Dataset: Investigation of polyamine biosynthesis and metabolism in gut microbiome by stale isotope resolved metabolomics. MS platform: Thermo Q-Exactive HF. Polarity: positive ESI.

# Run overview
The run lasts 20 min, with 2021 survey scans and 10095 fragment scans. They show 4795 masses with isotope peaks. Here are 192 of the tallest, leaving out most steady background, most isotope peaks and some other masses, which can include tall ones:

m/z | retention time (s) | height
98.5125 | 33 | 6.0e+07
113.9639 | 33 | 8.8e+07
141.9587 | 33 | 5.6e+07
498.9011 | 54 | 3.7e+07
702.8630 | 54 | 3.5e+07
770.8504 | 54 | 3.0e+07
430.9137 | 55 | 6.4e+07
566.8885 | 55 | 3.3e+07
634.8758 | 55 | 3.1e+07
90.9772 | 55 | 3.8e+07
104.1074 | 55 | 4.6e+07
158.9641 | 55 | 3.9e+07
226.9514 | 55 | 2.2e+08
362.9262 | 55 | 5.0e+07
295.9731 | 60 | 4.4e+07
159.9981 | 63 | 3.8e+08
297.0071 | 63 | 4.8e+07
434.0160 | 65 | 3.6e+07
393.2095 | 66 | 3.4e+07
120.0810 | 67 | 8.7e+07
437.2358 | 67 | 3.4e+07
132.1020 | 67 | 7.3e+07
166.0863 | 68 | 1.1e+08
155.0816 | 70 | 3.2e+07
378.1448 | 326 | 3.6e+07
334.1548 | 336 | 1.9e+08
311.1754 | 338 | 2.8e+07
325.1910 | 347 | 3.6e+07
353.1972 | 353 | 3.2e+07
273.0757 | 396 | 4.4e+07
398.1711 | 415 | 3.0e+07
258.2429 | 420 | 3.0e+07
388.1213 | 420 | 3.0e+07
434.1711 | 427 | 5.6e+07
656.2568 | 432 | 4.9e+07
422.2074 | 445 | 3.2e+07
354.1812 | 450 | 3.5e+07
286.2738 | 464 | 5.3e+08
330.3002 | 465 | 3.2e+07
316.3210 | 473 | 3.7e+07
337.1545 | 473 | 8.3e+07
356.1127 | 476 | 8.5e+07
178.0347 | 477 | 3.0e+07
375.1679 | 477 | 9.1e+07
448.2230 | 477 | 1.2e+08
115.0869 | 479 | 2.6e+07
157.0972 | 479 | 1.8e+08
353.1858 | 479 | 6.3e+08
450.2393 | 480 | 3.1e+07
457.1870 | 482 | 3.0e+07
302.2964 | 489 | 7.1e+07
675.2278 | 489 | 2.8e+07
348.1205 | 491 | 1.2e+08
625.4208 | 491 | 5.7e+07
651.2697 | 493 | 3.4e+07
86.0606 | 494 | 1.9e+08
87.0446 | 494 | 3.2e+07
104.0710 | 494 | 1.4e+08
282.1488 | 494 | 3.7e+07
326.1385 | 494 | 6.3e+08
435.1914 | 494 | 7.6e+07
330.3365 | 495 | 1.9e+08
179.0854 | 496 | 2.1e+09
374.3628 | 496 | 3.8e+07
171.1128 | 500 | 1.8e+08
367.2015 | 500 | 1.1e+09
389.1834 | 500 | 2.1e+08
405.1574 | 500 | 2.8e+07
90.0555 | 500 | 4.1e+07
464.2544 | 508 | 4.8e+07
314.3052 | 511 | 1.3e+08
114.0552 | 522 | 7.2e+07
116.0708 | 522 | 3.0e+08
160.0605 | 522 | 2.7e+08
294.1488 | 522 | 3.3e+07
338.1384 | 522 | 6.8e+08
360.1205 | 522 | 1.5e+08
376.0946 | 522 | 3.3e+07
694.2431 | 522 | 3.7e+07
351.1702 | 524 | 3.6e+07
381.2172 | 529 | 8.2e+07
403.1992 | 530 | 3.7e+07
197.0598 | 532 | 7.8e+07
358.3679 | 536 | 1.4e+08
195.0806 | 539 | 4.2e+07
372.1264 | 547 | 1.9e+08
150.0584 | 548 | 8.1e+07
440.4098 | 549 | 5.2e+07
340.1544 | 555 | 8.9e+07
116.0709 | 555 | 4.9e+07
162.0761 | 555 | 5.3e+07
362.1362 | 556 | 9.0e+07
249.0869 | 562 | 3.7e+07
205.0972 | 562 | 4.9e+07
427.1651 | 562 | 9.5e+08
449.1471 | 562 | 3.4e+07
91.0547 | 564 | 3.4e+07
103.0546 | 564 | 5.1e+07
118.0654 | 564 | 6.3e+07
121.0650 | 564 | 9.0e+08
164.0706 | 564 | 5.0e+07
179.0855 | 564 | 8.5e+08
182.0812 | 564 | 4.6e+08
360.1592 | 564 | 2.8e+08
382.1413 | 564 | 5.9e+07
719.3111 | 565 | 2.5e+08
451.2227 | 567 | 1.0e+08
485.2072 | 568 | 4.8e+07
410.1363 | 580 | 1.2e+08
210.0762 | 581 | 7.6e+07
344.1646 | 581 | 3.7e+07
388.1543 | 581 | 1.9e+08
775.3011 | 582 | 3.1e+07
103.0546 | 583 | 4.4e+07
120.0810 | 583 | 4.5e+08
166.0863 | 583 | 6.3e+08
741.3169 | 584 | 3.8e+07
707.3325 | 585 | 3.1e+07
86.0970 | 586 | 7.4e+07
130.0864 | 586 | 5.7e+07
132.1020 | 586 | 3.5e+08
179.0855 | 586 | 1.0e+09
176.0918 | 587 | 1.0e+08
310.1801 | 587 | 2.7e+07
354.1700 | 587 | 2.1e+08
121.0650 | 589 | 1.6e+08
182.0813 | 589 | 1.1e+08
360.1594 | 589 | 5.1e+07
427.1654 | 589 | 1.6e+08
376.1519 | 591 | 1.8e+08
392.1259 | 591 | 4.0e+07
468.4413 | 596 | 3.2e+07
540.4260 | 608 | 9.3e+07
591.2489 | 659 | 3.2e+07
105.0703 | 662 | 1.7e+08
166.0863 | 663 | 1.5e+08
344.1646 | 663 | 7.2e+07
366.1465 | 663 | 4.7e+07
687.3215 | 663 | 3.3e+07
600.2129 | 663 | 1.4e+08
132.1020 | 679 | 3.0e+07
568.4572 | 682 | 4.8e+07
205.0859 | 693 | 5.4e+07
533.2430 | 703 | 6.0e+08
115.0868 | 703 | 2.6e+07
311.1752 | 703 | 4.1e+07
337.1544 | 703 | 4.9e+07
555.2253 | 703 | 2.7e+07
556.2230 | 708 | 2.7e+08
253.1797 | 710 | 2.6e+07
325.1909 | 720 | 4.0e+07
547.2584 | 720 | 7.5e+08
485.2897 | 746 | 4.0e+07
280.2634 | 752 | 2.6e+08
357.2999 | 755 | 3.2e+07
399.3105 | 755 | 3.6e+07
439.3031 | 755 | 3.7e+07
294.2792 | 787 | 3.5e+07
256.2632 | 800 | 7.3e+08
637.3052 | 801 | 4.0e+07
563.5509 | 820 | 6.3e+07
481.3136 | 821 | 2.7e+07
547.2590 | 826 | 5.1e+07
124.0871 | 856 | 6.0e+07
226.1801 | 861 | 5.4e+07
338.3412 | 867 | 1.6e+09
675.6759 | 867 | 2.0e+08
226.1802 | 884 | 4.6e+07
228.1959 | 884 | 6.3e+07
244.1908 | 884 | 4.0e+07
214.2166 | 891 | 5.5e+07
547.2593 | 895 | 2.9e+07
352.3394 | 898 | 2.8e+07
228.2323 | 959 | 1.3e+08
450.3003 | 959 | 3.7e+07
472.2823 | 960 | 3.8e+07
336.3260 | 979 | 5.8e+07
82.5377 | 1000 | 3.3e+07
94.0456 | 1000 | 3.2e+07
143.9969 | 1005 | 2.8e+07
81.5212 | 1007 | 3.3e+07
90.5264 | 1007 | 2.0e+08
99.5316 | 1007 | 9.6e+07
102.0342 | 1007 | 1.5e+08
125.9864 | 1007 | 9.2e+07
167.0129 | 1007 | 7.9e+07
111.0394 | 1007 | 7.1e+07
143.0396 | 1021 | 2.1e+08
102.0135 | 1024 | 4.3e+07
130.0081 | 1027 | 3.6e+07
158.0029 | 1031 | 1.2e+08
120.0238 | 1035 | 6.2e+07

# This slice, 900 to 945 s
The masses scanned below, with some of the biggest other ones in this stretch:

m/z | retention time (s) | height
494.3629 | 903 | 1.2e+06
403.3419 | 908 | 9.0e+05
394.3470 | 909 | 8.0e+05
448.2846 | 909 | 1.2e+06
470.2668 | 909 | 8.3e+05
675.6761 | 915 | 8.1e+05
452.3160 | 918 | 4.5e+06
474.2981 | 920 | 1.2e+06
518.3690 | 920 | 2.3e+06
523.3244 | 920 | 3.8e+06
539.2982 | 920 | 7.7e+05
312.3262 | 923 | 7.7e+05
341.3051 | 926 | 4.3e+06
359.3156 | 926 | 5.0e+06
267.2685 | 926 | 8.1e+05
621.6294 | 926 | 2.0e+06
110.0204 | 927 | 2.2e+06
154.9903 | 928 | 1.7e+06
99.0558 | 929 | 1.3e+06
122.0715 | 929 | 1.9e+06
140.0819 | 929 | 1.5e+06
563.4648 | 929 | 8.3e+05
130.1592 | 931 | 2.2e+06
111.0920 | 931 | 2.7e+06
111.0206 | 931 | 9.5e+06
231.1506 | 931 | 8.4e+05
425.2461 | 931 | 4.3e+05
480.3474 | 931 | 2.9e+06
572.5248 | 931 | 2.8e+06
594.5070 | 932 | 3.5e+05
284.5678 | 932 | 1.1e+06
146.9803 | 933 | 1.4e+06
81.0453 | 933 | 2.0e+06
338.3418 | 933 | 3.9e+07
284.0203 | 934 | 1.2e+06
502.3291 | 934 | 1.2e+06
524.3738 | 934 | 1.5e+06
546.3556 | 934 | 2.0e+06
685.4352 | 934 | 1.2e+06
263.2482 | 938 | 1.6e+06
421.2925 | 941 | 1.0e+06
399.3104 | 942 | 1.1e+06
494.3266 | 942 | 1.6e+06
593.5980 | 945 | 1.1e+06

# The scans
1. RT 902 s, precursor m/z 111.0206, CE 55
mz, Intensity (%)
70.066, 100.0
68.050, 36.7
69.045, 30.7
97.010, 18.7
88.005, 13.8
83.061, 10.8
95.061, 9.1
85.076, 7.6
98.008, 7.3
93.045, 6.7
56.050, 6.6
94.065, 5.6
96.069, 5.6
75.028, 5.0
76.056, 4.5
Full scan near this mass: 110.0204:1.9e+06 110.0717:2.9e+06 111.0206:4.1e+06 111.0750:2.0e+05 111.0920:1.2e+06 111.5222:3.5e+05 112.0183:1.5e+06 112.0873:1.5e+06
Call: No confident formula. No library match.

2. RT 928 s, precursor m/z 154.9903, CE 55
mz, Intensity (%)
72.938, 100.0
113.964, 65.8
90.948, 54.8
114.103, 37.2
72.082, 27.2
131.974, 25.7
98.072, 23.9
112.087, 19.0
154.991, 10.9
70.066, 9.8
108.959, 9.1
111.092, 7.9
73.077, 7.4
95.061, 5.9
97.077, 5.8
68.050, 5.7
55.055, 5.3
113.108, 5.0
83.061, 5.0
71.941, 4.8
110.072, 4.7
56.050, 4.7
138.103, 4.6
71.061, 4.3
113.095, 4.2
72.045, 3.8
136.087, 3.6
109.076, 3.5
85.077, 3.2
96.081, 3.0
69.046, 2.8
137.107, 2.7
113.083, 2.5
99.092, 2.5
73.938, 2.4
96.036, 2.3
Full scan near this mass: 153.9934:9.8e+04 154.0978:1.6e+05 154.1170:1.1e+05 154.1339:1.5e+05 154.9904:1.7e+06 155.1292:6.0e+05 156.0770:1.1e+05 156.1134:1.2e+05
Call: No confident formula. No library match.

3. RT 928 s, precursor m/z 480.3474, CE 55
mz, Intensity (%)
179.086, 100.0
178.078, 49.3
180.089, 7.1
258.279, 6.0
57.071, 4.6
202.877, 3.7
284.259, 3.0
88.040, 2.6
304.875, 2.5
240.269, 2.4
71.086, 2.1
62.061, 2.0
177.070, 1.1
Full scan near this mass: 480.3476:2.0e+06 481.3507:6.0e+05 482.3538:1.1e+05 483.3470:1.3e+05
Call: Tentative composition C31H46NO3+.
Assigned peaks: m/z 57.071 C4H9+ | m/z 178.078 C14H10+• | m/z 179.086 C14H11+ | m/z 258.279 C16H36NO+

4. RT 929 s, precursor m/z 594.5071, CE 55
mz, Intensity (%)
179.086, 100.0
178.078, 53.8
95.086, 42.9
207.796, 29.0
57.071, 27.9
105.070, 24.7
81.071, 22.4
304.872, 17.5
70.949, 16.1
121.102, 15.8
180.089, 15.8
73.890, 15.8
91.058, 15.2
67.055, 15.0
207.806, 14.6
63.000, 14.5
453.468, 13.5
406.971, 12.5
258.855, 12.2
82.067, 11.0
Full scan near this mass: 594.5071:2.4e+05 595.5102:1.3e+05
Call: Ion formula C34H69NNaO5+; adduct and structure open. This ion alone may not settle the call.

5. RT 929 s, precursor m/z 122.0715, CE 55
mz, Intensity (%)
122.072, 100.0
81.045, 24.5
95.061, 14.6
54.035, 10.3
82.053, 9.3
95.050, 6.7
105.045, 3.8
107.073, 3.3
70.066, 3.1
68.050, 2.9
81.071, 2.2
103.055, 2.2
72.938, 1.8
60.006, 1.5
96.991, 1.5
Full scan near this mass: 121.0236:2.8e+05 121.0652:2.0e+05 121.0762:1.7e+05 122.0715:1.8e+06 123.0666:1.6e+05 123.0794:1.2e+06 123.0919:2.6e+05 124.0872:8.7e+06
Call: Ion formula C6H8N3+; adduct and structure open.
Assigned peaks: m/z 54.035 C3H4N+ (loss of C3H4N2) | m/z 68.050 C4H6N+ (loss of C2H2N2) | m/z 81.045 C4H5N2+ (loss of C2H3N) | m/z 95.061 C5H7N2+ (loss of HCN) | m/z 105.045 C6H5N2+ (loss of NH3) | m/z 122.072 C6H8N3+ precursor

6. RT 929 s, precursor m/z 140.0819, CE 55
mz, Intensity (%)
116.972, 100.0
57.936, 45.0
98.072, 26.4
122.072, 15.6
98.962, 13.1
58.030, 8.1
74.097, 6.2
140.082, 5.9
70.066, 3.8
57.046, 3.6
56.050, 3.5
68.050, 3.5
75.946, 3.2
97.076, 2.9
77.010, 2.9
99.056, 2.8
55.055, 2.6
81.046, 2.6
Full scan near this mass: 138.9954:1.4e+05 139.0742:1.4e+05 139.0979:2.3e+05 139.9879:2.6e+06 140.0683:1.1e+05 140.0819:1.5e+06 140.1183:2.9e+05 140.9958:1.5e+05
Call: Ion C6H10N3O+, likely [M+H]+ of C6H9N3O; structure open. Much of the strong signal is not assigned to this ion. The spectrum may be mixed.

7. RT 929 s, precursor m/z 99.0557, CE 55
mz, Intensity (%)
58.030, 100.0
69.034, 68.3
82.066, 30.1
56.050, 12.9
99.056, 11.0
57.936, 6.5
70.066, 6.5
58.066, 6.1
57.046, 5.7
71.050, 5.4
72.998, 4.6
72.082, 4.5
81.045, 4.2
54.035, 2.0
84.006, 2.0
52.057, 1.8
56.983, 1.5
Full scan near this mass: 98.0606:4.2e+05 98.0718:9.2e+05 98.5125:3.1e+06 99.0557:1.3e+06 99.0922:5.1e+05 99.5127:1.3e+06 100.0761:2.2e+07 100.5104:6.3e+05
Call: Tentative composition C4H7N2O+. The spectrum may be mixed.
Assigned peaks: m/z 56.050 C3H6N+ (loss of HNCO) | m/z 57.046 C2H5N2+ (loss of C2H2O) | m/z 58.030 C2H4NO+ (loss of C2H3N) | m/z 81.045 C4H5N2+ (loss of H2O) | m/z 99.056 C4H7N2O+ precursor

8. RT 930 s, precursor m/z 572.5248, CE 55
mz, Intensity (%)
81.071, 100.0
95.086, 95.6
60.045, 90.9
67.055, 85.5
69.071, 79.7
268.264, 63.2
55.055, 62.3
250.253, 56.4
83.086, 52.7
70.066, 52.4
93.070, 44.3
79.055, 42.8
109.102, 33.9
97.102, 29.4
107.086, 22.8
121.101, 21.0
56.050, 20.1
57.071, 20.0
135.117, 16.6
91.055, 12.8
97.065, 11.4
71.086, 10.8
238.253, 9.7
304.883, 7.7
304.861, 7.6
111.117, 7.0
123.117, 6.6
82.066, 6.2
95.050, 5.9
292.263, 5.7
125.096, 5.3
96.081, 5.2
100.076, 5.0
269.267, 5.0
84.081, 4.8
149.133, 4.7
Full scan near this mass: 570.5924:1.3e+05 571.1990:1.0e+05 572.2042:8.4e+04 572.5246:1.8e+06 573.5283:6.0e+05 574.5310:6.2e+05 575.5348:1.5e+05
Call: Likely the lipid Cer 34:0;O4 (C34H69NO5, [M+H]+).
Assigned peaks: m/z 55.055 C4H7+ | m/z 56.050 C3H6N+ | m/z 57.071 C4H9+ | m/z 60.045 C2H6NO+ | m/z 67.055 C5H7+ | m/z 69.071 C5H9+ | m/z 70.066 C4H8N+ | m/z 71.086 C5H11+ | m/z 79.055 C6H7+ | m/z 81.071 C6H9+ | m/z 82.066 C5H8N+ | m/z 83.086 C6H11+ | m/z 84.081 C5H10N+ | m/z 91.055 C7H7+ | m/z 93.070 C7H9+ | m/z 95.050 C6H7O+ | m/z 95.086 C7H11+ | m/z 96.081 C6H10N+ | m/z 97.065 C6H9O+ | m/z 97.102 C7H13+ | m/z 100.076 C5H10NO+ | m/z 107.086 C8H11+ | m/z 109.102 C8H13+ | m/z 111.117 C8H15+ | m/z 121.101 C9H13+ | m/z 123.117 C9H15+ | m/z 125.096 C8H13O+ | m/z 135.117 C10H15+ | m/z 149.133 C11H17+ | m/z 238.253 C16H32N+

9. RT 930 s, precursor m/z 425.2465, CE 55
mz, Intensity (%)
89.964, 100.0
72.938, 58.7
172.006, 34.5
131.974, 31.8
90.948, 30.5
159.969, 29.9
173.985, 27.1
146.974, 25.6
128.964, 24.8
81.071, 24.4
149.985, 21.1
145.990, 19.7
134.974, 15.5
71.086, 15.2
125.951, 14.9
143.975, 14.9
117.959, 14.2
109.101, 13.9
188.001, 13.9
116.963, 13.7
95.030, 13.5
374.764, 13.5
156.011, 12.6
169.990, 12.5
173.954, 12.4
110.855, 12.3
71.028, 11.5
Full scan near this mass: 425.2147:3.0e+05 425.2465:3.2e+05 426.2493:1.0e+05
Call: Low-mass fragments fit 109.101 C8H13+, 81.071 C6H9+, 71.086 C5H11+. No confident formula. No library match.

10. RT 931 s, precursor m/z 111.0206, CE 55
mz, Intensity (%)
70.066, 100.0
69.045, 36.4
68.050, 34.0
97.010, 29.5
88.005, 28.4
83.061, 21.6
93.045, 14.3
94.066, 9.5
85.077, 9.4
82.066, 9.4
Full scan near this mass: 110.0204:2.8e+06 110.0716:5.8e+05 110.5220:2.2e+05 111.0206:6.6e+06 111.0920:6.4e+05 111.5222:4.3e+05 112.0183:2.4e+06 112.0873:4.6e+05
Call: No confident formula. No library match.

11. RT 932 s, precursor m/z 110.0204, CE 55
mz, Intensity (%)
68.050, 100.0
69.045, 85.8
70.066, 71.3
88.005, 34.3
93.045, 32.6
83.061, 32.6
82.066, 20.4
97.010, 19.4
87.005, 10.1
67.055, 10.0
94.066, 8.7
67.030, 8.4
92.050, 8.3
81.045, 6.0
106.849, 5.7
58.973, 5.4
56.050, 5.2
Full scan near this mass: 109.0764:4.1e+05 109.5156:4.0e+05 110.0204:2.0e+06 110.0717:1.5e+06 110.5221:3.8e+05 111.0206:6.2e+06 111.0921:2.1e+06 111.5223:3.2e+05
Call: No confident formula. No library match. The spectrum may be mixed.

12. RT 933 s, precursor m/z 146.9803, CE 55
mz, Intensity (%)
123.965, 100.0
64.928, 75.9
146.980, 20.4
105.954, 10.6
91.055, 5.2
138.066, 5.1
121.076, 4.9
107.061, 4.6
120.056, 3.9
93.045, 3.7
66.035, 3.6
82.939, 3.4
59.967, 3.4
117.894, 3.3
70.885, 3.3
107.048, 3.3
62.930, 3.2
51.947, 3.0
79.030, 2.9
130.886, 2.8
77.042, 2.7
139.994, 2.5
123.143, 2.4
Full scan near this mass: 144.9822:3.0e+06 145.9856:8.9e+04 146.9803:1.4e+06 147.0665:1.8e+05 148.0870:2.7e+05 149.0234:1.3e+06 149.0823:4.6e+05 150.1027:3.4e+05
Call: Likely magnesium adduct ion: MgC2H4N2O2Cl+.

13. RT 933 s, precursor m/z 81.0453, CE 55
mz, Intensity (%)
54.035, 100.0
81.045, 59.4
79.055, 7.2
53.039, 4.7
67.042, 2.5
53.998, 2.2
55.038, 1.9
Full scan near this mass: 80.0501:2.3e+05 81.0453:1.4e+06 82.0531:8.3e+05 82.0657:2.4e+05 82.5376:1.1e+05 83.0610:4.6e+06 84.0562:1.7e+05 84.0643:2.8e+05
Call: Losses from the precursor: HCN to 54.035. No confident formula. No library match.

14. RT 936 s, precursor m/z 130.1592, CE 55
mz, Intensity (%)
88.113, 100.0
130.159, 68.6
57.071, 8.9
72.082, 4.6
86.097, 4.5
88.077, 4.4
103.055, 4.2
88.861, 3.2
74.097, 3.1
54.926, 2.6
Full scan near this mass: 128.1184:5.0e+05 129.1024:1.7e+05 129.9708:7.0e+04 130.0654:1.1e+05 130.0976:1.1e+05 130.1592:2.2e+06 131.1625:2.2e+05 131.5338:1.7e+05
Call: Ion formula C8H20N+; adduct and structure open.
Assigned peaks: m/z 57.071 C4H9+ (loss of C4H11N) | m/z 72.082 C4H10N+ (loss of C4H10) | m/z 86.097 C5H12N+ (loss of C3H8) | m/z 88.113 C5H14N+ (loss of C3H6) | m/z 130.159 C8H20N+ precursor

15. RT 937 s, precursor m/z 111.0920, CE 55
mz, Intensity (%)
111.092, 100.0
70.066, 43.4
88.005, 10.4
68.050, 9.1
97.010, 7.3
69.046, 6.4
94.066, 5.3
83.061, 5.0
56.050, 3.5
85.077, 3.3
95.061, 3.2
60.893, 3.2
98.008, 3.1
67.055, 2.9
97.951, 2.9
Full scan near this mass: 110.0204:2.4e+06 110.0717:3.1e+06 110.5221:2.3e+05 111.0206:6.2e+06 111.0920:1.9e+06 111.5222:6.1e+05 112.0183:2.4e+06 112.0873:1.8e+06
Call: Ion formula C6H11N2+; adduct and structure open.
Assigned peaks: m/z 56.050 C3H6N+ (loss of C3H5N) | m/z 67.055 C5H7+ (loss of CH4N2) | m/z 68.050 C4H6N+ (loss of C2H5N) | m/z 69.046 C3H5N2+ (loss of C3H6) | m/z 70.066 C4H8N+ (loss of C2H3N) | m/z 83.061 C4H7N2+ (loss of C2H4) | m/z 85.077 C4H9N2+ (loss of C2H2) | m/z 94.066 C6H8N+ (loss of NH3) | m/z 95.061 C5H7N2+ (loss of CH4) | m/z 111.092 C6H11N2+ precursor

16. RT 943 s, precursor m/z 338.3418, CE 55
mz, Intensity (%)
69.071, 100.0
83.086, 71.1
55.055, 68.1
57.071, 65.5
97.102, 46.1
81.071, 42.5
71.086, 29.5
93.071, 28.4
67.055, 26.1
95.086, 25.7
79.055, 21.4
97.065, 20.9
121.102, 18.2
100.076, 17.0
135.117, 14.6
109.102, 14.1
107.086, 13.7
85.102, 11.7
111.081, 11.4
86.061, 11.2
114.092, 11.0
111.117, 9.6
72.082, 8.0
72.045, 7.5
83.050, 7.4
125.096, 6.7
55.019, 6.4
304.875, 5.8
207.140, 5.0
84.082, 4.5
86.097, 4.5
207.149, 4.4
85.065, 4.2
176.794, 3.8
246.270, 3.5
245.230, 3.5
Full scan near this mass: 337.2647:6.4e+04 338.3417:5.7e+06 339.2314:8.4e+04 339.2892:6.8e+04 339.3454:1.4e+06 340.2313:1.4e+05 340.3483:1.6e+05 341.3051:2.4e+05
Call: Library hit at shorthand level: FA 22:1 amide | C22H43NO | [M+H]+.
Assigned peaks: m/z 55.055 C4H7+ | m/z 57.071 C4H9+ | m/z 67.055 C5H7+ | m/z 69.071 C5H9+ | m/z 71.086 C5H11+ | m/z 81.071 C6H9+ | m/z 83.086 C6H11+ | m/z 85.102 C6H13+ | m/z 86.061 C4H8NO+ | m/z 93.071 C7H9+ | m/z 95.086 C7H11+ | m/z 97.065 C6H9O+ | m/z 97.102 C7H13+ | m/z 100.076 C5H10NO+ | m/z 107.086 C8H11+ | m/z 109.102 C8H13+ | m/z 111.081 C7H11O+ | m/z 111.117 C8H15+ | m/z 114.092 C6H12NO+ | m/z 121.102 C9H13+ | m/z 125.096 C8H13O+ | m/z 135.117 C10H15+

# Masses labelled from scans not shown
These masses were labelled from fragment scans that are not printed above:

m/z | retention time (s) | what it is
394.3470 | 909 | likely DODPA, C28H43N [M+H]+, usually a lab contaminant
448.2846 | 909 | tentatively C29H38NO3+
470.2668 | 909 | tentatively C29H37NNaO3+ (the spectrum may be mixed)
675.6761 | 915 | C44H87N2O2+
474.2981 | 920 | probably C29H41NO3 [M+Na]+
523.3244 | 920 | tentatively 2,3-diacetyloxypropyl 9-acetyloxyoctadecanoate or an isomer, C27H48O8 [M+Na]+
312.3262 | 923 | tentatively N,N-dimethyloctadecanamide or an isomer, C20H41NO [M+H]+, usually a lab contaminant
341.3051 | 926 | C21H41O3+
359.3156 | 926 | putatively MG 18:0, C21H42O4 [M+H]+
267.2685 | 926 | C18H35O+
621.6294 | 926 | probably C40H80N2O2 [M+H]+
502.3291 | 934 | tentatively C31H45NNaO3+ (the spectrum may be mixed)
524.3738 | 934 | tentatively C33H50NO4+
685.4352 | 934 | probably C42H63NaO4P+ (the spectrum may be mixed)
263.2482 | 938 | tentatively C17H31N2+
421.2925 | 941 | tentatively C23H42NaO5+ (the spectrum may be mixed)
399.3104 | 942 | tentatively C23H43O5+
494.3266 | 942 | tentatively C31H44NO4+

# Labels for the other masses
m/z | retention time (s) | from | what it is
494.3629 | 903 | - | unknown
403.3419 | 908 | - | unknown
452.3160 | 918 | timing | probably [M+H]+ of the molecule that gives 474.2981 (C29H41NO3)
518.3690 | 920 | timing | probably [M+NH4]+ of the molecule that gives 523.3244 (C27H48O8)
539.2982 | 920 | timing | probably [M+K]+ of the molecule that gives 523.3244 (C27H48O8)
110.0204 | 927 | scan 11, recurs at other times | unknown (perhaps background, or a peak's tail)
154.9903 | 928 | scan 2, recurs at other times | unknown (perhaps background, or a peak's tail)
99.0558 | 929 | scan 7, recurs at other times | tentatively C4H7N2O+ (the spectrum may be mixed) (perhaps background, or a peak's tail)
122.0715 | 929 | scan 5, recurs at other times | C6H8N3+ (perhaps background, or a peak's tail)
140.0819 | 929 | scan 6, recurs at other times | probably C6H9N3O [M+H]+ (the spectrum may be mixed) (perhaps background, or a peak's tail)
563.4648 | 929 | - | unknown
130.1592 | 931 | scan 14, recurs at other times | C8H20N+ (perhaps background, or a peak's tail)
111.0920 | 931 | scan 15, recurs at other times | C6H11N2+ (perhaps background, or a peak's tail)
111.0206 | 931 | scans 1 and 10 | unknown
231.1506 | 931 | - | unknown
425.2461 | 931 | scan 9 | unknown
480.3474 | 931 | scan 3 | tentatively C31H46NO3+
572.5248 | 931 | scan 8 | likely Cer 34:0;O4, C34H69NO5 [M+H]+
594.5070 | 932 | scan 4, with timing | probably [M+Na]+ of the molecule that gives 572.5248 (likely Cer 34:0;O4)
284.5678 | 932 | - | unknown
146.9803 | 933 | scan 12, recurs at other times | probably a magnesium adduct ion (perhaps background, or a peak's tail)
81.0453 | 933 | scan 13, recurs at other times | unknown (perhaps background, or a peak's tail)
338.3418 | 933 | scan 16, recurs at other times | putatively FA 22:1 amide, C22H43NO [M+H]+, usually a lab contaminant (perhaps background, or a peak's tail)
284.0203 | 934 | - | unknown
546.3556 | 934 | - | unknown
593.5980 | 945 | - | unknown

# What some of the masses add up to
- At 920 s, 3 masses probably come from one molecule, tentatively 2,3-diacetyloxypropyl 9-acetyloxyoctadecanoate or an isomer (C27H48O8): 523.3244 [M+Na]+, 518.3690 [M+NH4]+ and 539.2982 [M+K]+.
- At 920 s, 2 masses probably come from one molecule, C29H41NO3: 474.2981 [M+Na]+ and 452.3160 [M+H]+.
- At 931 s, 2 masses probably come from one molecule, likely Cer 34:0;O4 (C34H69NO5): 572.5248 [M+H]+ and 594.5070 [M+Na]+.